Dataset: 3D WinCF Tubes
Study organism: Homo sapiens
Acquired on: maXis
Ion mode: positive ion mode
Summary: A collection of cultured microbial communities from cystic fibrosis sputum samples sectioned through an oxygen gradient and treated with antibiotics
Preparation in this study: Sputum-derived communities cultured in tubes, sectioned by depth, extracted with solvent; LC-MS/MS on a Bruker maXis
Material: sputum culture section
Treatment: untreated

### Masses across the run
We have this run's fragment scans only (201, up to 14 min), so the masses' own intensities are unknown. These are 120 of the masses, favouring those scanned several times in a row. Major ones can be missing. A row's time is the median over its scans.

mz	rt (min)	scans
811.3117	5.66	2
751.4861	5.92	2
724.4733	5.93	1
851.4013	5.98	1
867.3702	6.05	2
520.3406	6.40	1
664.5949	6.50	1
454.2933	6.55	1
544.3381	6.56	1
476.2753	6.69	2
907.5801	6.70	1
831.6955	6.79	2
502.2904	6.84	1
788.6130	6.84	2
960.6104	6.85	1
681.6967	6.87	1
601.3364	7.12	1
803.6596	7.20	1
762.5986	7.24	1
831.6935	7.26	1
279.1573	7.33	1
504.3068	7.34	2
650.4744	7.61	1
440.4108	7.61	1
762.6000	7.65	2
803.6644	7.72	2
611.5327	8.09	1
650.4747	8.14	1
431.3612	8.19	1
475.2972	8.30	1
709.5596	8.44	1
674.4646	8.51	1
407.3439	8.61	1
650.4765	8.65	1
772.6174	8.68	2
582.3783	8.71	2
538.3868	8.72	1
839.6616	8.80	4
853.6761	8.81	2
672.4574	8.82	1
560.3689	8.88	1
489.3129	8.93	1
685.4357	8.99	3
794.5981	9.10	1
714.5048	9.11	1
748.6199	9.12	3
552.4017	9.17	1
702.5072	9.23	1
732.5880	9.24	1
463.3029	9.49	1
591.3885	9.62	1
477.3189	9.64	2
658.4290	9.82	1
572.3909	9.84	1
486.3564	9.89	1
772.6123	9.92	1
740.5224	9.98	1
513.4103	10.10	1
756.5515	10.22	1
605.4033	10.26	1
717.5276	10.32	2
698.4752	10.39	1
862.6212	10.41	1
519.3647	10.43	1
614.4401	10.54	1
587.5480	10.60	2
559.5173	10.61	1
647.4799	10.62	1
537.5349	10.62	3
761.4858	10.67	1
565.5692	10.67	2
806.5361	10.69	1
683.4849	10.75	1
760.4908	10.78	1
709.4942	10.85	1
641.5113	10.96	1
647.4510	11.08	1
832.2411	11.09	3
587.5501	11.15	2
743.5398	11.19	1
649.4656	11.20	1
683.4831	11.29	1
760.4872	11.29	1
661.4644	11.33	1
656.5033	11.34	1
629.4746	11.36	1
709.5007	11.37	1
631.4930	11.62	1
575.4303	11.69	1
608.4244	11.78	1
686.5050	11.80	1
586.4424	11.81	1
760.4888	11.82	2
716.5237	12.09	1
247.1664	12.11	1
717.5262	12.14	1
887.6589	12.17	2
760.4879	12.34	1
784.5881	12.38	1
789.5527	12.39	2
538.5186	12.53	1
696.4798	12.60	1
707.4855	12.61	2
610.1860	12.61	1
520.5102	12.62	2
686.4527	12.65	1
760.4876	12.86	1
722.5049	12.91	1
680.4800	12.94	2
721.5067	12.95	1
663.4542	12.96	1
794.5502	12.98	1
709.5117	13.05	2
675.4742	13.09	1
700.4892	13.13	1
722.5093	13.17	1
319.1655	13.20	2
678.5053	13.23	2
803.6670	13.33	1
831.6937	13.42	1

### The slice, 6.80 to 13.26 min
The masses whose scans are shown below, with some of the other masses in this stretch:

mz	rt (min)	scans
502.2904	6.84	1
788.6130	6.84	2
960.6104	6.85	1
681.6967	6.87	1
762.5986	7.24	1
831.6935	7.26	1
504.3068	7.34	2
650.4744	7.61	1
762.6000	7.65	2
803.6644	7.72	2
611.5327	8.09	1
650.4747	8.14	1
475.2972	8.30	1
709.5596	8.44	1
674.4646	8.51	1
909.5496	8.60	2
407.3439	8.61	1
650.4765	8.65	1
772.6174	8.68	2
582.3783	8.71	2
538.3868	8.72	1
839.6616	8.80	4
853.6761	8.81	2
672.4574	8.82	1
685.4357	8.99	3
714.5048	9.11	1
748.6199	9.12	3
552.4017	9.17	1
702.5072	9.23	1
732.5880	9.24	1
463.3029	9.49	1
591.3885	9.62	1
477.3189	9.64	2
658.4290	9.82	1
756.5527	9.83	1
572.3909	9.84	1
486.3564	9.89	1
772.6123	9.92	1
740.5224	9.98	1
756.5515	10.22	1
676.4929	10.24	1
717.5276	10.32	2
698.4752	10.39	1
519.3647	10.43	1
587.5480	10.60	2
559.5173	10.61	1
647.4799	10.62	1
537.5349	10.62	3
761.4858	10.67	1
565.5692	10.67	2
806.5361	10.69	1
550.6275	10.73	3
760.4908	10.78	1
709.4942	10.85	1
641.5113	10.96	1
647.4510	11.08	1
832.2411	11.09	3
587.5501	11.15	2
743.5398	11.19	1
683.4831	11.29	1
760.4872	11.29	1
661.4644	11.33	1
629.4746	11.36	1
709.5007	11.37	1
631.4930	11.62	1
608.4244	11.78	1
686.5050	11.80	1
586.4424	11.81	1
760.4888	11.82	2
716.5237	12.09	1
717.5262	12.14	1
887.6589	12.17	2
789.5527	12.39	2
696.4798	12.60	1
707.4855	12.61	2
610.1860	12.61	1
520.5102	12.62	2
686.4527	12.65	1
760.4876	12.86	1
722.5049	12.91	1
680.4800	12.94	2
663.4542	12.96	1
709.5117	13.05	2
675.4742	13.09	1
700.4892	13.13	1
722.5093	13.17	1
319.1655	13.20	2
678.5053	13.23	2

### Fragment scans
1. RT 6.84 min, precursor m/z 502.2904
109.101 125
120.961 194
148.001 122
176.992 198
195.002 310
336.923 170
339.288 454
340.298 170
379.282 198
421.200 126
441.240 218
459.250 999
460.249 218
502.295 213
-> C23H46NO7P, [M+Na]+: LPE 18:1 or an isomer (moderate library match). Double-bond position and branching are not determined. Compound class: lysophosphatidylethanolamine.
Annotated peaks:
  109.101 = C8H13+
  176.992 = C3H7NaO5P+
  195.002 = C3H9NaO6P+
  379.282 = C21H40NaO4+ (C2H6NO3P lost)
  459.250 = C21H41NaO7P+ (C2H5N lost)
  502.295 = C23H46NNaO7P+ (precursor)

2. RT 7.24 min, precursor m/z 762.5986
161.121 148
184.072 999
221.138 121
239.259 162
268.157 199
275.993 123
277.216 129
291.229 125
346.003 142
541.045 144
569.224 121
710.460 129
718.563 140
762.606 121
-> phosphatidylcholine; PC 34:0; C42H84NO8P; [M+H]+. Only the total of carbons and double bonds is known.
Annotated peaks:
  277.216 = C18H29O2+
  291.229 = C19H31O2+
  762.606 = C42H85NO8P+ (precursor)

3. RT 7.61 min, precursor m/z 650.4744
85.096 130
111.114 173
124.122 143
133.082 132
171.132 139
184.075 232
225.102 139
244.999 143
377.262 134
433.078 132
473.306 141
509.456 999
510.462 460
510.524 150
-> Ion formula probably C34H69NO8P+. Class: Glycerophospholipids.
Annotated peaks:
  509.456 = C32H61O4+ (C2H8NO4P lost)
  510.524 = C33H68NO2+ (CHO6P lost)

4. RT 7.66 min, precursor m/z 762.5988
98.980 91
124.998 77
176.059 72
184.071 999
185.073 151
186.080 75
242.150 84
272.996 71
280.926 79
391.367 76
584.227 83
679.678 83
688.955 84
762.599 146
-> Lipid: PC 34:0 (C42H84NO8P, [M+H]+).
Annotated peaks:
  124.998 = C2H6O4P+
  242.150 = C9H25NO4P+
  762.599 = C42H85NO8P+ (precursor)

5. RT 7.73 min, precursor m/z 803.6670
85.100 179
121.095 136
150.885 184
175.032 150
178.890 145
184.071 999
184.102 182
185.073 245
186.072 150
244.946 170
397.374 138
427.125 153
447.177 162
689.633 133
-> Ion formula probably C45H92N2O7P+. A better scan would help confirm this.

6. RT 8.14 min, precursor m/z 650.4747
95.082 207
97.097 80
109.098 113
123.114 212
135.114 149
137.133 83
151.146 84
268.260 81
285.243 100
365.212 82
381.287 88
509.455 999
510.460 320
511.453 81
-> Composition C34H69NO8P+; not identified further. Class: Glycerophospholipids.
Annotated peaks:
  137.133 = C10H17+
  151.146 = C11H19+
  285.243 = C17H33O3+
  509.455 = C32H61O4+ (C2H8NO4P lost)

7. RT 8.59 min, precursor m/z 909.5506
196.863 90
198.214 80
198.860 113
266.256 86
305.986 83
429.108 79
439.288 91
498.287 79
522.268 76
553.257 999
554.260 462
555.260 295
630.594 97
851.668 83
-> A weak lead: PI 38:4, C47H83O13P, [M+Na]+. A better scan would help confirm this.
Annotated peaks:
  439.288 = C21H43O9+

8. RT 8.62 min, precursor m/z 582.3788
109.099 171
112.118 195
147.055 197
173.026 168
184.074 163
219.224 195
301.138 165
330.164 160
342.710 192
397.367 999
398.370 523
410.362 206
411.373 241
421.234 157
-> Probably LPS 22:0, C28H56NO9P, as [M+H]+. A better scan would help confirm this.
Annotated peaks:
  301.138 = C11H26O7P+
  330.164 = C12H29NO7P+
  397.367 = C25H49O3+ (C3H8NO6P lost)
  410.362 = C25H48NO3+ (C3H9O6P lost)
  421.234 = C20H38O7P+ (C8H19NO2 lost)

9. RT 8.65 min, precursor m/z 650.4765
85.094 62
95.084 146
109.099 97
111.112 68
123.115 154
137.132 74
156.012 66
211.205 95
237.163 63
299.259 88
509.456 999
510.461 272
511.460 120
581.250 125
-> Fragments are those of a phosphatidylethanolamine. Mass fits PE 29:0, C34H68NO8P, as [M+H]+.
Annotated peaks:
  123.115 = C9H15+
  137.132 = C10H17+
  211.205 = C14H27O+
  299.259 = C18H35O3+
  509.456 = C32H61O4+ (C2H8NO4P lost)

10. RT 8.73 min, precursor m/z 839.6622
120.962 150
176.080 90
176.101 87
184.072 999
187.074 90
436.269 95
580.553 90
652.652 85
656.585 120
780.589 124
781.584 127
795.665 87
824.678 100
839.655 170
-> Probably PC O-40:5, C48H88NO7P, as [M+NH4]+.
Annotated peaks:
  187.074 = C12H11O2+
  780.589 = C45H83NO7P+ (C3H9N lost)
  781.584 = C44H82N2O7P+ (C4H10 lost)
  839.655 = C48H92N2O7P+ (precursor)

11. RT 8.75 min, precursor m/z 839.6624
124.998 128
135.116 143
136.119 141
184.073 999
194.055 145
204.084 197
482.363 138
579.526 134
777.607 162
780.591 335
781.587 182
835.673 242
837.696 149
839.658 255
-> A weak lead: PC O-40:5, C48H88NO7P, [M+NH4]+.
Annotated peaks:
  135.116 = C10H15+
  777.607 = C47H86O6P+ (CH6N2O lost)
  780.591 = C45H83NO7P+ (C3H9N lost)
  781.587 = C44H82N2O7P+ (C4H10 lost)
  839.658 = C48H92N2O7P+ (precursor)

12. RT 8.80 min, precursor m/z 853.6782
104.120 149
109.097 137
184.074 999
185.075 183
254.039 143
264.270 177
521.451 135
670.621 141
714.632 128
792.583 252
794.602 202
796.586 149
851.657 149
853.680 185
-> Ion formula probably C49H94N2O7P+.

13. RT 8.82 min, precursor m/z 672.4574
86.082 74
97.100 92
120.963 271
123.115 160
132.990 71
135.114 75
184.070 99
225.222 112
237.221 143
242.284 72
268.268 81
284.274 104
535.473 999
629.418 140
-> A weak lead: PE 29:0, C34H68NO8P, [M+Na]+.
Annotated peaks:
  97.100 = C7H13+
  225.222 = C15H29O+
  237.221 = C16H29O+
  242.284 = C16H36N+
  629.418 = C32H63NaO8P+ (C2H5N lost)

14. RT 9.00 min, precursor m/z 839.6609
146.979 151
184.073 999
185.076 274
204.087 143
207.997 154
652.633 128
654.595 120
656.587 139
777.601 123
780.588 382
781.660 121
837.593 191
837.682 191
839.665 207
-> A weak lead: PC O-40:5, C48H88NO7P, [M+NH4]+. A better scan would help confirm this.
Annotated peaks:
  652.633 = C45H82NO+ (C3H10NO6P lost)
  780.588 = C45H83NO7P+ (C3H9N lost)
  839.665 = C48H92N2O7P+ (precursor)

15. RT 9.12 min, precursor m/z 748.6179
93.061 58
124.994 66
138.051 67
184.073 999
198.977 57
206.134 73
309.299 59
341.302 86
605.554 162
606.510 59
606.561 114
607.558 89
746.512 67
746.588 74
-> [M+H]+ of PC O-34:0, C42H86NO7P (rule-based lipid annotation). Only the total of carbons and double bonds is known.
Annotated peaks:
  341.302 = C21H41O3+
  605.554 = C39H73O4+
  606.561 = C35H77NO4P+ (C7H10O3 lost)

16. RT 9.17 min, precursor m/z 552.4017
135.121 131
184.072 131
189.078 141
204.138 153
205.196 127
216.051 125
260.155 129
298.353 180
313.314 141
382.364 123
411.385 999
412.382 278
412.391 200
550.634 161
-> Ion formula probably C28H59NO7P+. Class: Glycerophospholipids.
Annotated peaks:
  204.138 = C13H18NO+
  205.196 = C15H25+
  382.364 = C24H48NO2+ (C4H11O5P lost)
  411.385 = C26H51O3+ (C2H8NO4P lost)

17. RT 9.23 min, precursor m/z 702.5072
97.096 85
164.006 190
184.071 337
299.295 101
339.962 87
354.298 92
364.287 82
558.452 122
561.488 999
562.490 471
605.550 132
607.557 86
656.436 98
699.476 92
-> Composition C38H73NO8P+; not identified further. Class: Glycerophospholipids.
Annotated peaks:
  299.295 = C19H39O2+
  354.298 = C21H40NO3+
  558.452 = C35H60NO4+
  561.488 = C36H65O4+ (C2H8NO4P lost)

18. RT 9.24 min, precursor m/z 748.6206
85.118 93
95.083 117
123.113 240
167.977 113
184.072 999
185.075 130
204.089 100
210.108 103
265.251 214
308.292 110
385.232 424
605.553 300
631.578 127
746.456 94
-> Ion formula probably C42H87NO7P+. Class: Glycerophospholipids.
Annotated peaks:
  265.251 = C18H33O+
  308.292 = C20H38NO+
  385.232 = C17H38O7P+
  605.553 = C39H73O4+
  631.578 = C38H80O4P+ (C4H7NO3 lost)

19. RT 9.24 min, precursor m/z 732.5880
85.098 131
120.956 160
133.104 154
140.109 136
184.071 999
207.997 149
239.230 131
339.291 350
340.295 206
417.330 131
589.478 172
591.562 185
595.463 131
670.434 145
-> Ion formula probably C41H83NO7P+. Class: Glycerophospholipids.
Annotated peaks:
  595.463 = C32H68O7P+ (C9H15N lost)

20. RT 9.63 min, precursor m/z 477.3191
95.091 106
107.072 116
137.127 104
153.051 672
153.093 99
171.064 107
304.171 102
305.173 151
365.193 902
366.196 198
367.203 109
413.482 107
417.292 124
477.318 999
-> Ion C26H46NaO6+, likely [M+Na]+ of C26H46O6; structure open. A better scan would help confirm this.
Annotated peaks:
  153.051 = C6H10NaO3+
  171.064 = C8H11O4+
  305.173 = C16H26NaO4+ (C10H20O2 lost)
  365.193 = C18H30NaO6+ (C8H16 lost)
  417.292 = C24H42NaO4+ (C2H4O2 lost)
  477.318 = C26H46NaO6+ (precursor)

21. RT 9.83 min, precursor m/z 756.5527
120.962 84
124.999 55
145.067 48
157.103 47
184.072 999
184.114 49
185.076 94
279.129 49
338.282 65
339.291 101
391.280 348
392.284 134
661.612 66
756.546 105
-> Level 3: PC 34:3 | C42H78NO8P | [M+H]+.
Annotated peaks:
  124.999 = C2H6O4P+
  391.280 = C24H39O4+
  756.546 = C42H79NO8P+ (precursor)

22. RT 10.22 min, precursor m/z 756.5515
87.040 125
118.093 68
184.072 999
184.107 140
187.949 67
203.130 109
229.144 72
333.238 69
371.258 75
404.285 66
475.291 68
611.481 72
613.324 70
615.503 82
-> Level 3: PC 34:3 | C42H78NO8P | [M+H]+.
Annotated peaks:
  229.144 = C12H21O4+
  371.258 = C24H35O3+

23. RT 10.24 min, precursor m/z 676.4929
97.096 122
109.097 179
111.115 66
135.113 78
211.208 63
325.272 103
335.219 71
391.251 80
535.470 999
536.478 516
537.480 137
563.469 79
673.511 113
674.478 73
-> [M+H]+ of PE 31:1, C36H70NO8P (rule-based lipid annotation). Sum composition; the individual chains are not resolved.
Annotated peaks:
  111.115 = C8H15+
  325.272 = C20H37O3+
  335.219 = C20H31O4+
  535.470 = C34H63O4+ (C2H8NO4P lost)
  536.478 = C30H67NO4P+ (C6H4O4 lost)
  563.469 = C35H63O5+

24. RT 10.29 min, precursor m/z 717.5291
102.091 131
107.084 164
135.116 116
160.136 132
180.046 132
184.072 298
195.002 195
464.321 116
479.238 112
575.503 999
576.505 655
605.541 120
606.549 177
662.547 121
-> Ion formula probably C39H75NO8P+. What was isolated is the M+1 isotope of that ion.

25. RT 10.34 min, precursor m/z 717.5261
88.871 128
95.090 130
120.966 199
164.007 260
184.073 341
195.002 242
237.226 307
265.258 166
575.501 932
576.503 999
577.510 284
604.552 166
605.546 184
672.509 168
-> Neutral losses: C2H8NO4P to 576.503. Formula: undetermined. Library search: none.

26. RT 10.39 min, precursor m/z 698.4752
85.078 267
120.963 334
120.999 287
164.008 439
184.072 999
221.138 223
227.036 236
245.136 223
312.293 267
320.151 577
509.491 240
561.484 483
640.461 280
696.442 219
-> Level 3: PC 30:4 | C38H68NO8P | [M+H]+. Sum composition; the individual chains are not resolved.
Annotated peaks:
  245.136 = C12H21O5+
  320.151 = C17H22NO5+
  509.491 = C33H65O3+ (C5H4NO5P lost)
  561.484 = C36H65O4+ (C2H4NO4P lost)

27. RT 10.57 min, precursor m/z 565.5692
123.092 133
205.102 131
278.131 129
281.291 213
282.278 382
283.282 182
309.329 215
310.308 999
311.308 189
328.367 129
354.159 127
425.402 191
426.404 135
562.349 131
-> Composition C36H73N2O2+; not identified further. A better scan would help confirm this.

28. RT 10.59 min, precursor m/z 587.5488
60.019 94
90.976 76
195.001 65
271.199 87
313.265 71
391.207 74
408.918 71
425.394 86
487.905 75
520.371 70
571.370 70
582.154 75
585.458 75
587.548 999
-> Ion formula probably C36H72N2NaO2+. This ion alone may not settle the call.

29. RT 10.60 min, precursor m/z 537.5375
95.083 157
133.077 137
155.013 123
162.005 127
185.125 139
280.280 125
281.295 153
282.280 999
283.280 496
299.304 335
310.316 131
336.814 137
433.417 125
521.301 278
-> Ion formula probably C34H69N2O2+. A better scan would help confirm this.

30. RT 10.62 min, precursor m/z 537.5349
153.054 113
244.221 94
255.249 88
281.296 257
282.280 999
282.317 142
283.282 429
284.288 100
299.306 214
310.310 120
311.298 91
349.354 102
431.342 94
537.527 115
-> Ion formula probably C34H69N2O2+.
Ranked candidates for C34H68N2O2 [M+H]+:
  N-[2-(hexadecanoylamino)ethyl]hexadecanamide, CCCCCCCCCCCCCCCC(=O)NCCNC(=O)CCCCCCCCCCCCCCC, p=0.29
  other, p=0.71
Annotated peaks:
  281.296 = C18H37N2+
  282.280 = C18H36NO+
  299.306 = C18H39N2O+
  310.310 = C20H40NO+
  349.354 = C23H45N2+ (C11H24O2 lost)
  537.527 = C34H69N2O2+ (precursor)

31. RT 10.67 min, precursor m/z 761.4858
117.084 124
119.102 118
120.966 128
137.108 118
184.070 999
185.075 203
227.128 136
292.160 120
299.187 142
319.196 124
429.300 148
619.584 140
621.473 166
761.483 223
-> Low-mass fragments fit 137.108 C8H13N2+. Formula: undetermined. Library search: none.

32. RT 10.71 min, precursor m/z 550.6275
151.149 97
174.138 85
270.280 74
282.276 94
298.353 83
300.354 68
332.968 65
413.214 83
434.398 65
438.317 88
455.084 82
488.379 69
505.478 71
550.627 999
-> Ion formula probably C38H80N+.

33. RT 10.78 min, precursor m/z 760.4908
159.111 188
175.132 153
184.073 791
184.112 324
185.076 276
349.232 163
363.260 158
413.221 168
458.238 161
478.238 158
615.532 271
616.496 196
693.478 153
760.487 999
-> Ion formula probably C43H71NO8P+.
Annotated peaks:
  175.132 = C9H19O3+
  184.112 = C13H14N+
  413.221 = C25H34O3P+
  615.532 = C40H71O4+ (C3NO4P lost)
  693.478 = C40H70O7P+ (C3HNO lost)
  760.487 = C43H71NO8P+ (precursor)

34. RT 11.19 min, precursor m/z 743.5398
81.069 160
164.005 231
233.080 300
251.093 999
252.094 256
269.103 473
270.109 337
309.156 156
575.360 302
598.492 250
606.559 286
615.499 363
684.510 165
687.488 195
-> Ion formula probably C41H77NO8P+. What was isolated is the M+1 isotope of that ion.

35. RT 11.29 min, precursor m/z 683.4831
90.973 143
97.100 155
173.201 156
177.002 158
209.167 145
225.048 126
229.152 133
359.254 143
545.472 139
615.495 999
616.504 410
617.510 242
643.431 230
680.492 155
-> Low-mass fragments fit 173.201 C10H25N2+, 97.100 C7H13+. Formula: undetermined. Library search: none.

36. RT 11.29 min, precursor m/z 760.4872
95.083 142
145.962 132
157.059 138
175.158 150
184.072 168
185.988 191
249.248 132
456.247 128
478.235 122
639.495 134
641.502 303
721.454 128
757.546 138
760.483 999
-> Level 4: C43H71NO8P+.
Annotated peaks:
  456.247 = C23H39NO6P+
  478.235 = C25H37NO6P+
  639.495 = C41H67O5+ (C2H4NO3P lost)
  760.483 = C43H71NO8P+ (precursor)

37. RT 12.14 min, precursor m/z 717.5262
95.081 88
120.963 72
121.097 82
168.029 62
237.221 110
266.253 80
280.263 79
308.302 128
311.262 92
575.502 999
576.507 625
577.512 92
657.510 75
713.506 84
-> A weak lead: PE 34:2, C39H74NO8P, [M+H]+. What was isolated is the M+1 isotope of that ion.

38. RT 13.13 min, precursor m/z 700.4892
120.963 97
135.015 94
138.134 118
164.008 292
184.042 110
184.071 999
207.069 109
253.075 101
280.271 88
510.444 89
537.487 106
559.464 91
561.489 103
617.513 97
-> Ion formula probably C36H72NNaO8P+. This ion alone may not settle the call.
Annotated peaks:
  164.008 = C2H8NNaO4P+

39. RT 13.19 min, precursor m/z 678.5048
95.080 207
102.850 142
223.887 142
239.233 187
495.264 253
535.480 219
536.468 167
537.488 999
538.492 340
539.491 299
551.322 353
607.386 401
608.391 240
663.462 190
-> [M+H]+ of PE 31:0, C36H72NO8P (rule-based lipid annotation).
Annotated peaks:
  535.480 = C31H68O4P+ (C5H5NO4 lost)
  536.468 = C33H62NO4+
  537.488 = C34H65O4+ (C2H8NO4P lost)

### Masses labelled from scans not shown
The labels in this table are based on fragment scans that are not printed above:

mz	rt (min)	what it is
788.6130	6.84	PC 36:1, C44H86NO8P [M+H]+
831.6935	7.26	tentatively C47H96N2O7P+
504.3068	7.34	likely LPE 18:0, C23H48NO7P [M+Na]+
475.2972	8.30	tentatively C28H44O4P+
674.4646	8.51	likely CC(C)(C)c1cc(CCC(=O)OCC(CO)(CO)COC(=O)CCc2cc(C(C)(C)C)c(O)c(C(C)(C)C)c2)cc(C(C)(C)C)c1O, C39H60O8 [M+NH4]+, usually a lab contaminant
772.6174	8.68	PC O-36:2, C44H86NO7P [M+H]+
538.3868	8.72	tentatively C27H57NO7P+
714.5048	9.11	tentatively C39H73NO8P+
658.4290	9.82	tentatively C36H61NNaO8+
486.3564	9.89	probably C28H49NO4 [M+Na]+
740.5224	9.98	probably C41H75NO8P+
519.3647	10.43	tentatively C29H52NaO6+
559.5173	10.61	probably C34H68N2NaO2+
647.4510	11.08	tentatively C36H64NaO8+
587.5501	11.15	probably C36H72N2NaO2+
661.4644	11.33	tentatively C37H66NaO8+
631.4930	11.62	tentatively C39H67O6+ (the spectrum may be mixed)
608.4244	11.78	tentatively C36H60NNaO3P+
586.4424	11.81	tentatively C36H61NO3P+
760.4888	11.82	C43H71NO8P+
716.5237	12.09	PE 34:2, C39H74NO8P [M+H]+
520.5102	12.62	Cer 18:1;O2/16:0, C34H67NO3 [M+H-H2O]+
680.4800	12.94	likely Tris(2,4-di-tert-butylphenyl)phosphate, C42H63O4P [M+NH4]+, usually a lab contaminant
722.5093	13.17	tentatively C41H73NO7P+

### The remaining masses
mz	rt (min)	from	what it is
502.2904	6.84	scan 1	tentatively LPE 18:1 or an isomer, C23H46NO7P [M+Na]+
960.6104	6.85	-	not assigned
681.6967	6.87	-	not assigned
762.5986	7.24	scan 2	PC 34:0, C42H84NO8P [M+H]+
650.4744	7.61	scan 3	tentatively C34H69NO8P+
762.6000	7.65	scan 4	PC 34:0, C42H84NO8P [M+H]+
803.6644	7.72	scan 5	tentatively C45H92N2O7P+
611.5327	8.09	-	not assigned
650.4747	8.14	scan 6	C34H69NO8P+
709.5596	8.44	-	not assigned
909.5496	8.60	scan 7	tentatively PI 38:4, C47H83O13P [M+Na]+
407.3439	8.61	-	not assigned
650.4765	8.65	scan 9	PE 29:0, C34H68NO8P [M+H]+
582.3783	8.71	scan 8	likely LPS 22:0, C28H56NO9P [M+H]+
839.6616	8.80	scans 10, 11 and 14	likely PC O-40:5, C48H88NO7P [M+NH4]+
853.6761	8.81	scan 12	tentatively C49H94N2O7P+
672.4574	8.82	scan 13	tentatively PE 29:0, C34H68NO8P [M+Na]+
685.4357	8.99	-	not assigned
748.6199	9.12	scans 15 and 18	PC O-34:0, C42H86NO7P [M+H]+
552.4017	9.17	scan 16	tentatively C28H59NO7P+
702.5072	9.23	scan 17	C38H73NO8P+
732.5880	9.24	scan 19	tentatively C41H83NO7P+
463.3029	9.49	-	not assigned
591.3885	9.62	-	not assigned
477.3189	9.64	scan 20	probably C26H46O6 [M+Na]+
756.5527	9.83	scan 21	PC 34:3, C42H78NO8P [M+H]+
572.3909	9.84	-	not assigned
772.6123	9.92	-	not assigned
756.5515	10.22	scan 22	PC 34:3, C42H78NO8P [M+H]+
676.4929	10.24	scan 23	PE 31:1, C36H70NO8P [M+H]+
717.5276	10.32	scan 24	perhaps an isotope peak of C39H75NO8P+
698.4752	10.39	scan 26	PC 30:4, C38H68NO8P [M+H]+
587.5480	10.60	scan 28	tentatively C36H72N2NaO2+
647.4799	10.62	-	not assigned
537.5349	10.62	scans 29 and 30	tentatively C34H69N2O2+
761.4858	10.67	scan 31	not assigned
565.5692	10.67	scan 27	probably C36H73N2O2+
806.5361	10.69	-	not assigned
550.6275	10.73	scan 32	tentatively C38H80N+
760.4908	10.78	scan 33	tentatively C43H71NO8P+
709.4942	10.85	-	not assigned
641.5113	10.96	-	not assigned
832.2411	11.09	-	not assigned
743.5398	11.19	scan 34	perhaps an isotope peak of C41H77NO8P+
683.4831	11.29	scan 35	not assigned
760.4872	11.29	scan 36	C43H71NO8P+
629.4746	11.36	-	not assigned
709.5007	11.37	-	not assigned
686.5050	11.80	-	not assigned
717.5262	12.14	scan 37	perhaps an isotope peak of C39H75NO8P+
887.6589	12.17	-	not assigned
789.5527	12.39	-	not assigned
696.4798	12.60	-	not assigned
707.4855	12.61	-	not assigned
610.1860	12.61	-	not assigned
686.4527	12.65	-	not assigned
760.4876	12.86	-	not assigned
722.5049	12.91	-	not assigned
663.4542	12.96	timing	probably [M+H]+ of the molecule that gives 680.4800 (likely Tris(2,4-di-tert-butylphenyl)phosphate), usually a lab contaminant
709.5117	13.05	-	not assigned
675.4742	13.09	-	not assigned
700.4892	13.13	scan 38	tentatively C36H72NNaO8P+
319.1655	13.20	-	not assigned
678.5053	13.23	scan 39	PE 31:0, C36H72NO8P [M+H]+

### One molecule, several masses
- At 12.94 min, 2 masses probably come from one molecule, likely Tris(2,4-di-tert-butylphenyl)phosphate (C42H63O4P), usually a lab contaminant: 680.4800 [M+NH4]+ and 663.4542 [M+H]+.